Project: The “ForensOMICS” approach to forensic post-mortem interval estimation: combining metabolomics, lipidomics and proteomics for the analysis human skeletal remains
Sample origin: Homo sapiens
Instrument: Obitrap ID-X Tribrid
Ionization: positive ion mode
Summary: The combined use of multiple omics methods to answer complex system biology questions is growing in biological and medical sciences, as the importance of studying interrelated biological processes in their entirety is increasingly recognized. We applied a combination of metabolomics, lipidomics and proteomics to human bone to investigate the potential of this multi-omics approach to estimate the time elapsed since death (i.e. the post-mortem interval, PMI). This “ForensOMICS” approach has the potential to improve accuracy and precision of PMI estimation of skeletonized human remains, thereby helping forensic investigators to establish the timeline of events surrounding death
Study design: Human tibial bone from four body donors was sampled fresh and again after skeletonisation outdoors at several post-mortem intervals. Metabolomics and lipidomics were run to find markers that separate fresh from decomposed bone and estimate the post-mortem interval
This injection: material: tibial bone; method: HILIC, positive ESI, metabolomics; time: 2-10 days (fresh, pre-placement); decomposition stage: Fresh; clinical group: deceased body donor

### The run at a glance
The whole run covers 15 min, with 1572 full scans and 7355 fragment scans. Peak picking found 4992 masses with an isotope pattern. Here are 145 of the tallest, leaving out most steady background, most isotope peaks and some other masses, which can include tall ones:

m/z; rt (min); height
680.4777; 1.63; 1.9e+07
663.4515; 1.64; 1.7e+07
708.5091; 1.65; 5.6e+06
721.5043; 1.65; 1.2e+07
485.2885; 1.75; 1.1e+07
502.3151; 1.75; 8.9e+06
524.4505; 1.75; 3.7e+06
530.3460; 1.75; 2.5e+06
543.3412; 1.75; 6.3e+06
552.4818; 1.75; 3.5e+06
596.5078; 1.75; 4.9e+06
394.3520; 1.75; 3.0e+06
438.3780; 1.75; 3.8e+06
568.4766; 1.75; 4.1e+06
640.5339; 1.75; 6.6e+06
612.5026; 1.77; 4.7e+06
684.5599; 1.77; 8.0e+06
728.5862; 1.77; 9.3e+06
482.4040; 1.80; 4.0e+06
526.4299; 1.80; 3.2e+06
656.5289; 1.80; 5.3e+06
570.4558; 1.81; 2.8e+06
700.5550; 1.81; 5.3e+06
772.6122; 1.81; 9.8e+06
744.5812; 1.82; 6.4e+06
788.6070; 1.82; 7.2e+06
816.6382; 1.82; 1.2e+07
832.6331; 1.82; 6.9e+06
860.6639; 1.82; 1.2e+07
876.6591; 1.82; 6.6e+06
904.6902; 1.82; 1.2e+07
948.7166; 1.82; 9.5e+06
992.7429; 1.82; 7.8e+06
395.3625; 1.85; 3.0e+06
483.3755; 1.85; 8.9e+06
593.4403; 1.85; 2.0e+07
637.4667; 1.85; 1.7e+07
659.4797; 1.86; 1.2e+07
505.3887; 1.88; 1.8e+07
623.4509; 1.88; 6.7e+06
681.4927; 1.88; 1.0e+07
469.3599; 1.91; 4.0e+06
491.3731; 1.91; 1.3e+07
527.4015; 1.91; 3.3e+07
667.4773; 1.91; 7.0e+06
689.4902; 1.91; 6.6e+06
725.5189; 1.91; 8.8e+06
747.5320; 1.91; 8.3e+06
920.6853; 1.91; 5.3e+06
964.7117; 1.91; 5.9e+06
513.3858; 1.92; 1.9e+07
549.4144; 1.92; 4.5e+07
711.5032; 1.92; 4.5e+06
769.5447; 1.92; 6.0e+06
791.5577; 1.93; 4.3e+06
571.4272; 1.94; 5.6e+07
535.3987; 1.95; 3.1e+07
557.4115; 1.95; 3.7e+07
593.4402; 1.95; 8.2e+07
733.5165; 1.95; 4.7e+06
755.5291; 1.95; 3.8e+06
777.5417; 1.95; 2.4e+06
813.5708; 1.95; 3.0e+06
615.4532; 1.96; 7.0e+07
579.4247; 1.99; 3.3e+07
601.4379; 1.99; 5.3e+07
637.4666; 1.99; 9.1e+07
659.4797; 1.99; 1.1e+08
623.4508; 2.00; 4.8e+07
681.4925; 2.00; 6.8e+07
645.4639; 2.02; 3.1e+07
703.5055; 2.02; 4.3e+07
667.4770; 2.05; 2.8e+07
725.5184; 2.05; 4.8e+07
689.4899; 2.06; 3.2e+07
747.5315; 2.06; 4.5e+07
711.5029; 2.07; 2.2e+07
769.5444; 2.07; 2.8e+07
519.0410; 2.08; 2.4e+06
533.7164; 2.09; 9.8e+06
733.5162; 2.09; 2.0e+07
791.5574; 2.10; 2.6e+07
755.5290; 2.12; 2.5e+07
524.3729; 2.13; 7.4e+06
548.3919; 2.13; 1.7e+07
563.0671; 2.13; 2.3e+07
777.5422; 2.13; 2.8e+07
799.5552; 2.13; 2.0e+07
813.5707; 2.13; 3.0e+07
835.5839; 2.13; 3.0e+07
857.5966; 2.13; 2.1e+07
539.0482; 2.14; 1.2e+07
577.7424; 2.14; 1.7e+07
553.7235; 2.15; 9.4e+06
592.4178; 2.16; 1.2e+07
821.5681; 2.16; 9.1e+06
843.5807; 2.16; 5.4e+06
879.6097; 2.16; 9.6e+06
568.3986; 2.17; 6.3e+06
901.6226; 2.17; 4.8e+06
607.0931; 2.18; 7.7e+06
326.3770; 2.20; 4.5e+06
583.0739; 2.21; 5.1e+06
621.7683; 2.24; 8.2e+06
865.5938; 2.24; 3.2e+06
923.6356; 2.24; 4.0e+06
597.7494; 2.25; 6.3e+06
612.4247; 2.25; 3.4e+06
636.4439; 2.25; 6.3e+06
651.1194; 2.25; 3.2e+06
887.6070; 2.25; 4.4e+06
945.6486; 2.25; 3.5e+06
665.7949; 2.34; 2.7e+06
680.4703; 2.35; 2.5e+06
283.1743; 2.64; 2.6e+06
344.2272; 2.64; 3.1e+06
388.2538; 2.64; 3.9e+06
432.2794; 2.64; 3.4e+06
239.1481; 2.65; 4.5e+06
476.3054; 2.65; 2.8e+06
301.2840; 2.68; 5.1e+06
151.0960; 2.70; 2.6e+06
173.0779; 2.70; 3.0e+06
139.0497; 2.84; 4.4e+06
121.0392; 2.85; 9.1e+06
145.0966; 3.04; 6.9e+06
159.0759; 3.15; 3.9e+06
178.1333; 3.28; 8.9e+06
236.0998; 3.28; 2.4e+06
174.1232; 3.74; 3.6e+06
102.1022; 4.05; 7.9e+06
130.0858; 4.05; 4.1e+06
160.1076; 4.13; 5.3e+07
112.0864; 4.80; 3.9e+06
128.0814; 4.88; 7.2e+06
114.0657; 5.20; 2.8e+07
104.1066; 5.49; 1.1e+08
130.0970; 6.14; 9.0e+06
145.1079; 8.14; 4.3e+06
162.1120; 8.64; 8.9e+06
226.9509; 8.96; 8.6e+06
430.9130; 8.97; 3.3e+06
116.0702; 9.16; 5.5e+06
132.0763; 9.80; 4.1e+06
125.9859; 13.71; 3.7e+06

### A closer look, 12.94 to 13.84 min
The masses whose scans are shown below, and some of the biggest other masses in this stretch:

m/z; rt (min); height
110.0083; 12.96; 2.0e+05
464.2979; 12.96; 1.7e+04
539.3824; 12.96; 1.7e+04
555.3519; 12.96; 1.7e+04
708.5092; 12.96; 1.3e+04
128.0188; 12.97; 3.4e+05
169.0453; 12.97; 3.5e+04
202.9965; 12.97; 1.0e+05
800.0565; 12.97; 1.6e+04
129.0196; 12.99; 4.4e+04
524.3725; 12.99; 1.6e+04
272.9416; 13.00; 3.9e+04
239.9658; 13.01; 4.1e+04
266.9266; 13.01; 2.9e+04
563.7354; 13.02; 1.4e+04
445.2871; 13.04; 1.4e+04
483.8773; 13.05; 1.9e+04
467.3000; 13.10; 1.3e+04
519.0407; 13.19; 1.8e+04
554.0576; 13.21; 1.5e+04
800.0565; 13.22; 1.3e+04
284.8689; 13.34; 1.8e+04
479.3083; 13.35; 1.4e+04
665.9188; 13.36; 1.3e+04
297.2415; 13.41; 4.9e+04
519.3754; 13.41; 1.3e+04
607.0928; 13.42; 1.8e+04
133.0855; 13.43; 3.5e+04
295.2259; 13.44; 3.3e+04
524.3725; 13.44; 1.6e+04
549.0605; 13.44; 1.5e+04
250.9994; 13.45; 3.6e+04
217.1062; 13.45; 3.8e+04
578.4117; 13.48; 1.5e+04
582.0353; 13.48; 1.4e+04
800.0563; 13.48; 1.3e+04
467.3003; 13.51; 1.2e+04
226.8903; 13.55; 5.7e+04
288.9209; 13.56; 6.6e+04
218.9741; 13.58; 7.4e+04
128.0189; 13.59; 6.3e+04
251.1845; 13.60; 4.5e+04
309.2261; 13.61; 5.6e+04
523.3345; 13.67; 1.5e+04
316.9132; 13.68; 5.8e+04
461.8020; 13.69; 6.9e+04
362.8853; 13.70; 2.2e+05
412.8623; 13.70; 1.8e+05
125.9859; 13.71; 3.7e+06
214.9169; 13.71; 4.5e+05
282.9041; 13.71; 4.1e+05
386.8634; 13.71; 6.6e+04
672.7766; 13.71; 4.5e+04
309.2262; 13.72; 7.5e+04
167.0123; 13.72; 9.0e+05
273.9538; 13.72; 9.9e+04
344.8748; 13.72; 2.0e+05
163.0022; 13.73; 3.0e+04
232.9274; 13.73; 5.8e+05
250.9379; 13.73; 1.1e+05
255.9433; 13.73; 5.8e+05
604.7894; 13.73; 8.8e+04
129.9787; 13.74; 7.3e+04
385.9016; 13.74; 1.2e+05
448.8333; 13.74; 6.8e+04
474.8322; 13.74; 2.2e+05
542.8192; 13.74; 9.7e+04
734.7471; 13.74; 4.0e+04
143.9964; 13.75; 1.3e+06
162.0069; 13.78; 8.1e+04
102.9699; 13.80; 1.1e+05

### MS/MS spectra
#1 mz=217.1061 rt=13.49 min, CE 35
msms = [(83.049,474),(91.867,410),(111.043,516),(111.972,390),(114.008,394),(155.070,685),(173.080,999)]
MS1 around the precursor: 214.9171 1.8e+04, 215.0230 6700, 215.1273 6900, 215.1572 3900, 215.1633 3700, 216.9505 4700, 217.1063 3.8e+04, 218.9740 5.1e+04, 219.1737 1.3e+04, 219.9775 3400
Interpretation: C10H17O5+; most likely C10H16O5 as [M+H]+. No structure assigned. Confidence 0.76.
Annotated peaks:
83.049: C5H7O+
111.043: C6H7O2+
155.070: C8H11O3+
173.080: C8H13O4+

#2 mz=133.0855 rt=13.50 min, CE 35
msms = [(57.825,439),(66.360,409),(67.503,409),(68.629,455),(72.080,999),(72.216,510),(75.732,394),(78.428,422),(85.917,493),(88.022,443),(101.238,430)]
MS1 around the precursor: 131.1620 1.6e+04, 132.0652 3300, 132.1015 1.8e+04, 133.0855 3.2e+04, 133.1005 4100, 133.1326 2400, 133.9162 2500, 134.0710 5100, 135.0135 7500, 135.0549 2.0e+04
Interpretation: C6H13O3+; most likely C6H12O3 as [M+H]+. No structure assigned. Much of the strong signal is not assigned to this ion.

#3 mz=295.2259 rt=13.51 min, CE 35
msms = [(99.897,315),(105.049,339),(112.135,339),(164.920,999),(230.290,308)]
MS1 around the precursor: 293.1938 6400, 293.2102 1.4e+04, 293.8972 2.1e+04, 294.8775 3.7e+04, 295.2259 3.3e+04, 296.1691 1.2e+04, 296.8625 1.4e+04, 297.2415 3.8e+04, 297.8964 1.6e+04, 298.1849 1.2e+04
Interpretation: Best ion formula, uncertain: C18H31O3+. A better scan would help confirm this. Much of the strong signal is not assigned to this ion. The spectrum may be mixed.

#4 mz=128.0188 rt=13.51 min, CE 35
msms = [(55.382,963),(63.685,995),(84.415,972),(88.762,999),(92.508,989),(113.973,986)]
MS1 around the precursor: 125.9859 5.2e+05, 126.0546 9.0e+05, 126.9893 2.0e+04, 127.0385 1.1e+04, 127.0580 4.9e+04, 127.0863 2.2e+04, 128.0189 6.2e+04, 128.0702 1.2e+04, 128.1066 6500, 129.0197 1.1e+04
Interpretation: Likely inorganic or metal-containing ion. A better scan would help confirm this. Confidence 0.78.

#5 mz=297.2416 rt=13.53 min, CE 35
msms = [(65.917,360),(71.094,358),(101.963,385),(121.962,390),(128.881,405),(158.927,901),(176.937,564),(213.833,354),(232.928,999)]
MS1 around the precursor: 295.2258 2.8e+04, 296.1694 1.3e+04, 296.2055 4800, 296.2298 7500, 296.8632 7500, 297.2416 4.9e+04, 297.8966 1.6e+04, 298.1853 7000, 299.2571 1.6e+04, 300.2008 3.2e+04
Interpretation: Best ion formula, uncertain: C18H33O3+. A better scan would help confirm this. Much of the strong signal is not assigned to this ion.

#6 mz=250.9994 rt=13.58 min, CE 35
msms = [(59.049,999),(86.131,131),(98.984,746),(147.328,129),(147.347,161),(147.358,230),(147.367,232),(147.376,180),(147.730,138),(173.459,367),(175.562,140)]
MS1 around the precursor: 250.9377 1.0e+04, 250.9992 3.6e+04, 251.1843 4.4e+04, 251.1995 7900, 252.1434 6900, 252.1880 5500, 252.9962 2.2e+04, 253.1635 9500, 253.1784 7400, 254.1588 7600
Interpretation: Best ion formula, uncertain: C6H14Cl2O4P+. Confidence 0.54. The spectrum may be mixed.
Candidates for C6H13Cl2O4P [M+H]+, with the chance of each:
Bis-(1-chloro-2-propyl) phosphate, CC(CCl)OP(=O)(O)OC(C)CCl (0.29)
none of these (0.71)
Annotated peaks:
59.049: C3H7O+

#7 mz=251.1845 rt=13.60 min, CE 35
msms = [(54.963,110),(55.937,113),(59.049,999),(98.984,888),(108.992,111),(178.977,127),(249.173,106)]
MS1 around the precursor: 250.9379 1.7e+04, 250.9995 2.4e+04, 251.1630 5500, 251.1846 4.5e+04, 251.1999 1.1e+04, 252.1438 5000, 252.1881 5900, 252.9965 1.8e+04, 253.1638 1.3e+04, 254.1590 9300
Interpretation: The ion is C12H27O5+. A better scan would help confirm this. Much of the strong signal is not assigned to this ion. The spectrum may be mixed.

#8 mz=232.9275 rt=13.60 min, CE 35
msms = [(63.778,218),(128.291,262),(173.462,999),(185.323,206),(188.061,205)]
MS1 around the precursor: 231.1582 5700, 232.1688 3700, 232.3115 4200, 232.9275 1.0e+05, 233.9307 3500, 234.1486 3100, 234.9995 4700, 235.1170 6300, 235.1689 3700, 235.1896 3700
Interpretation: Best ion formula, uncertain: C4H3NaO6PS+. A better scan would help confirm this. Much of the strong signal is not assigned to this ion.

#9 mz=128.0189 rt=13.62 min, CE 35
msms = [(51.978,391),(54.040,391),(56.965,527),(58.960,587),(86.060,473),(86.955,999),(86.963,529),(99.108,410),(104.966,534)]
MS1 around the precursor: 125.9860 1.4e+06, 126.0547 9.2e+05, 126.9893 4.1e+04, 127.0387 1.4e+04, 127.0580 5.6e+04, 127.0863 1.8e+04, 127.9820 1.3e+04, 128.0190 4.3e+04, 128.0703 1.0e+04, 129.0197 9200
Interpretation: Likely inorganic or metal-containing ion. Confidence 0.80. The spectrum may be mixed.

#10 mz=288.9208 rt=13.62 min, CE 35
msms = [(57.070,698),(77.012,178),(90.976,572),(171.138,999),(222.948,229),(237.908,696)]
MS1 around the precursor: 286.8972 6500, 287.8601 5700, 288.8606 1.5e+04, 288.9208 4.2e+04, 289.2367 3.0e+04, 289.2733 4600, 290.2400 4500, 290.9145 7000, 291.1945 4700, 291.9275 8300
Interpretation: Unassigned. The spectrum may be mixed.

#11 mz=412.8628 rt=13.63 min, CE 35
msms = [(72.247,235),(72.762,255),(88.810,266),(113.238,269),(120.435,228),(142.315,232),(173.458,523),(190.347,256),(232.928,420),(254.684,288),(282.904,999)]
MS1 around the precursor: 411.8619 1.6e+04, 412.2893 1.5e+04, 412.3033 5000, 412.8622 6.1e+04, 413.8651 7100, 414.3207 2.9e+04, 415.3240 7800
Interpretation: Likely inorganic or metal-containing ion. A better scan would help confirm this. Confidence 0.78.

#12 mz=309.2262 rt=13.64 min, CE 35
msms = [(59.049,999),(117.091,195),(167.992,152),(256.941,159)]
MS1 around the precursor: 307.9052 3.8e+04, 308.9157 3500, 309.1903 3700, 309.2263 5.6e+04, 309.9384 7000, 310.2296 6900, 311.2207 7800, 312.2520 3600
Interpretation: [M+H]+ of C15H32O6, probably PPG (5), CC(O)COC(C)COC(C)COC(C)COC(C)CO. Confidence 0.83.
Candidates for C15H32O6 [M+H]+, with the chance of each:
PPG (5), CC(O)COC(C)COC(C)COC(C)COC(C)CO (0.83)
CC(O)COC(C)COCC(C)OCC(C)OCC(C)O (0.07)
none of these (0.10)
Annotated peaks:
59.049: C3H7O+
117.091: C6H13O2+

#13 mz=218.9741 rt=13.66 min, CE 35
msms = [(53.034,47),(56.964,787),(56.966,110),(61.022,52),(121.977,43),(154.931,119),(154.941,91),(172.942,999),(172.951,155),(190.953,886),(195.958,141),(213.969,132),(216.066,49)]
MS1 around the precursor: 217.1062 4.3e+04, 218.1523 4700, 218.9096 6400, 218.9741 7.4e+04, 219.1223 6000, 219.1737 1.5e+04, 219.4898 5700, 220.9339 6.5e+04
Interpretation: Likely inorganic or metal-containing ion. Confidence 0.80.

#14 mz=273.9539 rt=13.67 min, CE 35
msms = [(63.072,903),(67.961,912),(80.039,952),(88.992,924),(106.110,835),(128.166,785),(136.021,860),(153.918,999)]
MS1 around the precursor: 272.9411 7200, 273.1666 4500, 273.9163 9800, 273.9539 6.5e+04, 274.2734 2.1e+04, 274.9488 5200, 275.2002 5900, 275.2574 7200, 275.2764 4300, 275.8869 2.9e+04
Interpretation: Likely inorganic or metal-containing ion. A better scan would help confirm this. Confidence 0.78.

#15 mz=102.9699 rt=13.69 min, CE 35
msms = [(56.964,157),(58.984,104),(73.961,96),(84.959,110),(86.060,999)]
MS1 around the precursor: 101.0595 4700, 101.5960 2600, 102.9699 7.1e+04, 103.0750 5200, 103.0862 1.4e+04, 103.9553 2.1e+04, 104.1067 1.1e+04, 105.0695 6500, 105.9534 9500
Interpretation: Precursor loses H2O to 84.959, CH2O2 to 56.964.

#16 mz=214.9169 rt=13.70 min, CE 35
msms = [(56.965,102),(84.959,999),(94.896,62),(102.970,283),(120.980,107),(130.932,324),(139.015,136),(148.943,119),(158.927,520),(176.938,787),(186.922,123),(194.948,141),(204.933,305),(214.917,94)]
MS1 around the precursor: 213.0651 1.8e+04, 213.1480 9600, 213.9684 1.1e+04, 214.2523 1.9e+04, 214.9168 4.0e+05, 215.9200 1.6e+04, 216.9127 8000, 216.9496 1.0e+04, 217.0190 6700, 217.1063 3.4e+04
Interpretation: Likely inorganic or metal-containing ion. Confidence 0.80.

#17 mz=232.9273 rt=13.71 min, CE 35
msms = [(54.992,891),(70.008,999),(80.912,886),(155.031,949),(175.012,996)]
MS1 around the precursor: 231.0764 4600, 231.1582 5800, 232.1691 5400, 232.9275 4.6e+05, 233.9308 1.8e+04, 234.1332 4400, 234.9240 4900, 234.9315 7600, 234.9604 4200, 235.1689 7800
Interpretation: Best ion formula, uncertain: C4H3NaO6PS+. A better scan would help confirm this. Much of the strong signal is not assigned to this ion.

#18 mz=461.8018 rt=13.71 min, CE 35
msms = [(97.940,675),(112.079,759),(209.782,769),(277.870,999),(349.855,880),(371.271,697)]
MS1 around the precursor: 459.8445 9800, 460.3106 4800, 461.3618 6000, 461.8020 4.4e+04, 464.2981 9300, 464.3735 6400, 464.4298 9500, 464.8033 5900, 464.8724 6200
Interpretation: Likely inorganic or metal-containing ion. Confidence 0.65.

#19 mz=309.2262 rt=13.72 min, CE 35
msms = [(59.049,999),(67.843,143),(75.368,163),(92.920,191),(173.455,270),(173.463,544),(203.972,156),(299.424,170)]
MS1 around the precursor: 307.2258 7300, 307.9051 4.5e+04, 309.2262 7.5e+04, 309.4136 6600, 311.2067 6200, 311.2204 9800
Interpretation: Tentatively PPG (5), CC(O)COC(C)COC(C)COC(C)COC(C)CO (C15H32O6, [M+H]+). Much of the strong signal is not assigned to this ion.

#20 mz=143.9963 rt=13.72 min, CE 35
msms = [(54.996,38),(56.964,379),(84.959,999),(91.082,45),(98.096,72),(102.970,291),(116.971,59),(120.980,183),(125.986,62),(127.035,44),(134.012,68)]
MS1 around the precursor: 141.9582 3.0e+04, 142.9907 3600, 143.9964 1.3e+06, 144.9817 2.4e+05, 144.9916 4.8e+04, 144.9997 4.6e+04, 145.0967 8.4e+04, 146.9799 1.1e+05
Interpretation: Likely inorganic or metal-containing ion. Confidence 0.80.

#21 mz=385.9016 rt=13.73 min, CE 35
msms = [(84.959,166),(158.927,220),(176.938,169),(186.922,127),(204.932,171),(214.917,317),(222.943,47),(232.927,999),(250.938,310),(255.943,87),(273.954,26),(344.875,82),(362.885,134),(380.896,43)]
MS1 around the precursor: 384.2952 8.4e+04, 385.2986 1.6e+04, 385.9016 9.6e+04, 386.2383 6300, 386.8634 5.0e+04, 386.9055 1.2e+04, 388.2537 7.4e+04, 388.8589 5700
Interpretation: Likely inorganic or metal-containing ion. Confidence 0.80.

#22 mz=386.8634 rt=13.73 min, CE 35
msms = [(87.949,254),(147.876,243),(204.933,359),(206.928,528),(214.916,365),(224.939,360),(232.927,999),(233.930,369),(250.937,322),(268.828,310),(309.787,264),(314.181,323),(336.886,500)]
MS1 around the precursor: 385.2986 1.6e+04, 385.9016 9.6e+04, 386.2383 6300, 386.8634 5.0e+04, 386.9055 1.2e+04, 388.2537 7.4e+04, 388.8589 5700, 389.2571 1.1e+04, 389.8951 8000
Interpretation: Likely inorganic or metal-containing ion. Confidence 0.65.

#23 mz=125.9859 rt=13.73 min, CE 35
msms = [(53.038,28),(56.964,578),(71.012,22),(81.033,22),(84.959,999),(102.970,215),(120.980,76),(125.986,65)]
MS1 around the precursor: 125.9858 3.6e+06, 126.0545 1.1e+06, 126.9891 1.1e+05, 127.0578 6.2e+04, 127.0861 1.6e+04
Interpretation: Reads as calcium adduct ion (CaC3H4NO2+). Confidence 0.65.

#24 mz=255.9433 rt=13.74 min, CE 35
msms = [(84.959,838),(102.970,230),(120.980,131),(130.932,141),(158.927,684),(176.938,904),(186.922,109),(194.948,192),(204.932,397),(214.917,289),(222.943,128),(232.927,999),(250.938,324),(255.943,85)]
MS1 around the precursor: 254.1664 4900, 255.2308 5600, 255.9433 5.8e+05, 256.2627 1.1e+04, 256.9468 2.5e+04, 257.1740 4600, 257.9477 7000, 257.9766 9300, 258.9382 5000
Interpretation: Likely inorganic or metal-containing ion. Confidence 0.80.

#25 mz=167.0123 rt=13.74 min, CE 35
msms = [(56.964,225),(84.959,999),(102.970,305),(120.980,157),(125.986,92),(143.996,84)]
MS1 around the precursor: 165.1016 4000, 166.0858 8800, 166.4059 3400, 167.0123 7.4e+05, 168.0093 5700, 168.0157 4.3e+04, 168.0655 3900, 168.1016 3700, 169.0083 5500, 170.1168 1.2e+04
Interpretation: Reads as calcium adduct ion (CaC5H7N2O2+). Confidence 0.75.

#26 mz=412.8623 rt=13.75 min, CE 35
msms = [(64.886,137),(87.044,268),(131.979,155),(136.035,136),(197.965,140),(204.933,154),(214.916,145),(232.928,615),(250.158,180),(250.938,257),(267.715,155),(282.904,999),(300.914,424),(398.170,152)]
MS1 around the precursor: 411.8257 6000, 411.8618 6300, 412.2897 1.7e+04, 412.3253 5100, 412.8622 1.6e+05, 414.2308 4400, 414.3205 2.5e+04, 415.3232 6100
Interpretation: Likely inorganic or metal-containing ion. Confidence 0.80.

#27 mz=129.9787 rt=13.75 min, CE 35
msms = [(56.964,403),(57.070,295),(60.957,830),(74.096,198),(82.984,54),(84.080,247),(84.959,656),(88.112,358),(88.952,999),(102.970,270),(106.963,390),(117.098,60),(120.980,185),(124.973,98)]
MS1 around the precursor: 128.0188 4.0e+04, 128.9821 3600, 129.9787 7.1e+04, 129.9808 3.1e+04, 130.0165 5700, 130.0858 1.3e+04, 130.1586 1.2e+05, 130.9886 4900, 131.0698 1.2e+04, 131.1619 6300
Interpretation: Likely inorganic or metal-containing ion. Confidence 0.80. The spectrum may be mixed.

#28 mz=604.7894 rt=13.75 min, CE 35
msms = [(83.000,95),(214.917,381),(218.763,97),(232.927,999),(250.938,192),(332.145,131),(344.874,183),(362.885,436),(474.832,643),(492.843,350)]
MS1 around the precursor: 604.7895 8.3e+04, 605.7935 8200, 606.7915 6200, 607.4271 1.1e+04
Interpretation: Likely inorganic or metal-containing ion. Confidence 0.80.

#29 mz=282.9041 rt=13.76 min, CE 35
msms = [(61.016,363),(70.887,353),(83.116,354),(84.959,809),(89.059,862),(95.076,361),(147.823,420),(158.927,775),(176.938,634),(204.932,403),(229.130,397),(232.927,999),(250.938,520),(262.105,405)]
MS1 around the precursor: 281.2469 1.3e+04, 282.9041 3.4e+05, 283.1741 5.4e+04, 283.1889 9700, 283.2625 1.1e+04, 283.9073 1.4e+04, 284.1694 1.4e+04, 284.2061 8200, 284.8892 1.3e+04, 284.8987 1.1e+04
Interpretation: Likely inorganic or metal-containing ion. Confidence 0.80.

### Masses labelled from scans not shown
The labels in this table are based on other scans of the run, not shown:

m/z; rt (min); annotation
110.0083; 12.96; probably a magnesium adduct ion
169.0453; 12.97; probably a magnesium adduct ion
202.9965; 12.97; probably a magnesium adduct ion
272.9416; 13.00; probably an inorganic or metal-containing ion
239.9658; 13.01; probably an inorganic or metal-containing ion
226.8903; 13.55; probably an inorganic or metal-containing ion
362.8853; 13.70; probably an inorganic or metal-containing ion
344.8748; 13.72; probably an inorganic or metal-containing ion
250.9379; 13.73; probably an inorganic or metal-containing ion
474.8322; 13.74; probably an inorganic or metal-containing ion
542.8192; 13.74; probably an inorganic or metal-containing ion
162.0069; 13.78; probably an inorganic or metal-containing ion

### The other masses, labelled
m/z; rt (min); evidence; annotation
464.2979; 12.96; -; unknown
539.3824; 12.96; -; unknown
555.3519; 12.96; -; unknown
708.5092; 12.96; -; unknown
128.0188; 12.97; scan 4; probably an inorganic or metal-containing ion
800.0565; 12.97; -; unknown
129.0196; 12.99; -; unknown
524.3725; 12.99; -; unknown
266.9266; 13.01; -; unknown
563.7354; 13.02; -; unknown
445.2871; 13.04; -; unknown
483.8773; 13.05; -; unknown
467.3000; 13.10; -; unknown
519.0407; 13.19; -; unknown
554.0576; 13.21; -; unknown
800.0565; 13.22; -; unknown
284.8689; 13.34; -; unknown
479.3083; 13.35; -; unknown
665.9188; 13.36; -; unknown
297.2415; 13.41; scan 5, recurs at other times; tentatively C18H33O3+ (the spectrum may be mixed) (perhaps background, or a peak's tail)
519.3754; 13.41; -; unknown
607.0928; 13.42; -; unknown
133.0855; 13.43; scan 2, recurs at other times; probably C6H12O3 [M+H]+ (the spectrum may be mixed) (perhaps background, or a peak's tail)
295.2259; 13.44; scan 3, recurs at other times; tentatively C18H31O3+ (the spectrum may be mixed) (perhaps background, or a peak's tail)
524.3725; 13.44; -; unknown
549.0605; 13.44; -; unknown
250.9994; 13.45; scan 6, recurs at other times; tentatively C6H14Cl2O4P+ (the spectrum may be mixed) (perhaps background, or a peak's tail)
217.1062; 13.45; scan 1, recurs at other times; probably C10H16O5 [M+H]+ (perhaps background, or a peak's tail)
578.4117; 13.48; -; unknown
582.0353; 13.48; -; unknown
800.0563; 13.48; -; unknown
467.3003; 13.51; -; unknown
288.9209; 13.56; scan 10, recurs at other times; unknown (perhaps background, or a peak's tail)
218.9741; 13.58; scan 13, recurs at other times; probably an inorganic or metal-containing ion (perhaps background, or a peak's tail)
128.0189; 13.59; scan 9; probably an inorganic or metal-containing ion
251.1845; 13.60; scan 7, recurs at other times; probably C12H27O5+ (the spectrum may be mixed) (perhaps background, or a peak's tail)
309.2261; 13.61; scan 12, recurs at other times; likely PPG (5), C15H32O6 [M+H]+, usually a lab contaminant (perhaps background, or a peak's tail)
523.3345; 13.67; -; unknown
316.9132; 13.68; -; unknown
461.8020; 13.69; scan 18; probably an inorganic or metal-containing ion
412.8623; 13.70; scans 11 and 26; probably an inorganic or metal-containing ion
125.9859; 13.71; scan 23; probably a calcium adduct ion
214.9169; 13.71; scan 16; probably an inorganic or metal-containing ion
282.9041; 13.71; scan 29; probably an inorganic or metal-containing ion
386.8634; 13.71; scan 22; probably an inorganic or metal-containing ion
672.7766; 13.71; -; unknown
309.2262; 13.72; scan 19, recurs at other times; tentatively PPG (5), C15H32O6 [M+H]+ (the spectrum may be mixed), usually a lab contaminant (perhaps background, or a peak's tail)
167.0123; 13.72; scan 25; probably a calcium adduct ion
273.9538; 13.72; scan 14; probably an inorganic or metal-containing ion
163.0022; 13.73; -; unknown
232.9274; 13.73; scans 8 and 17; tentatively C4H3NaO6PS+ (the spectrum may be mixed)
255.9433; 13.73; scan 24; probably an inorganic or metal-containing ion
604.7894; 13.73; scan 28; probably an inorganic or metal-containing ion
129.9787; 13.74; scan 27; probably an inorganic or metal-containing ion
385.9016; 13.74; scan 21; probably an inorganic or metal-containing ion
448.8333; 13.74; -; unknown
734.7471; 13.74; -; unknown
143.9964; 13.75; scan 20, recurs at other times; probably an inorganic or metal-containing ion (perhaps background, or a peak's tail)
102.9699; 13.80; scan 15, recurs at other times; unknown (perhaps background, or a peak's tail)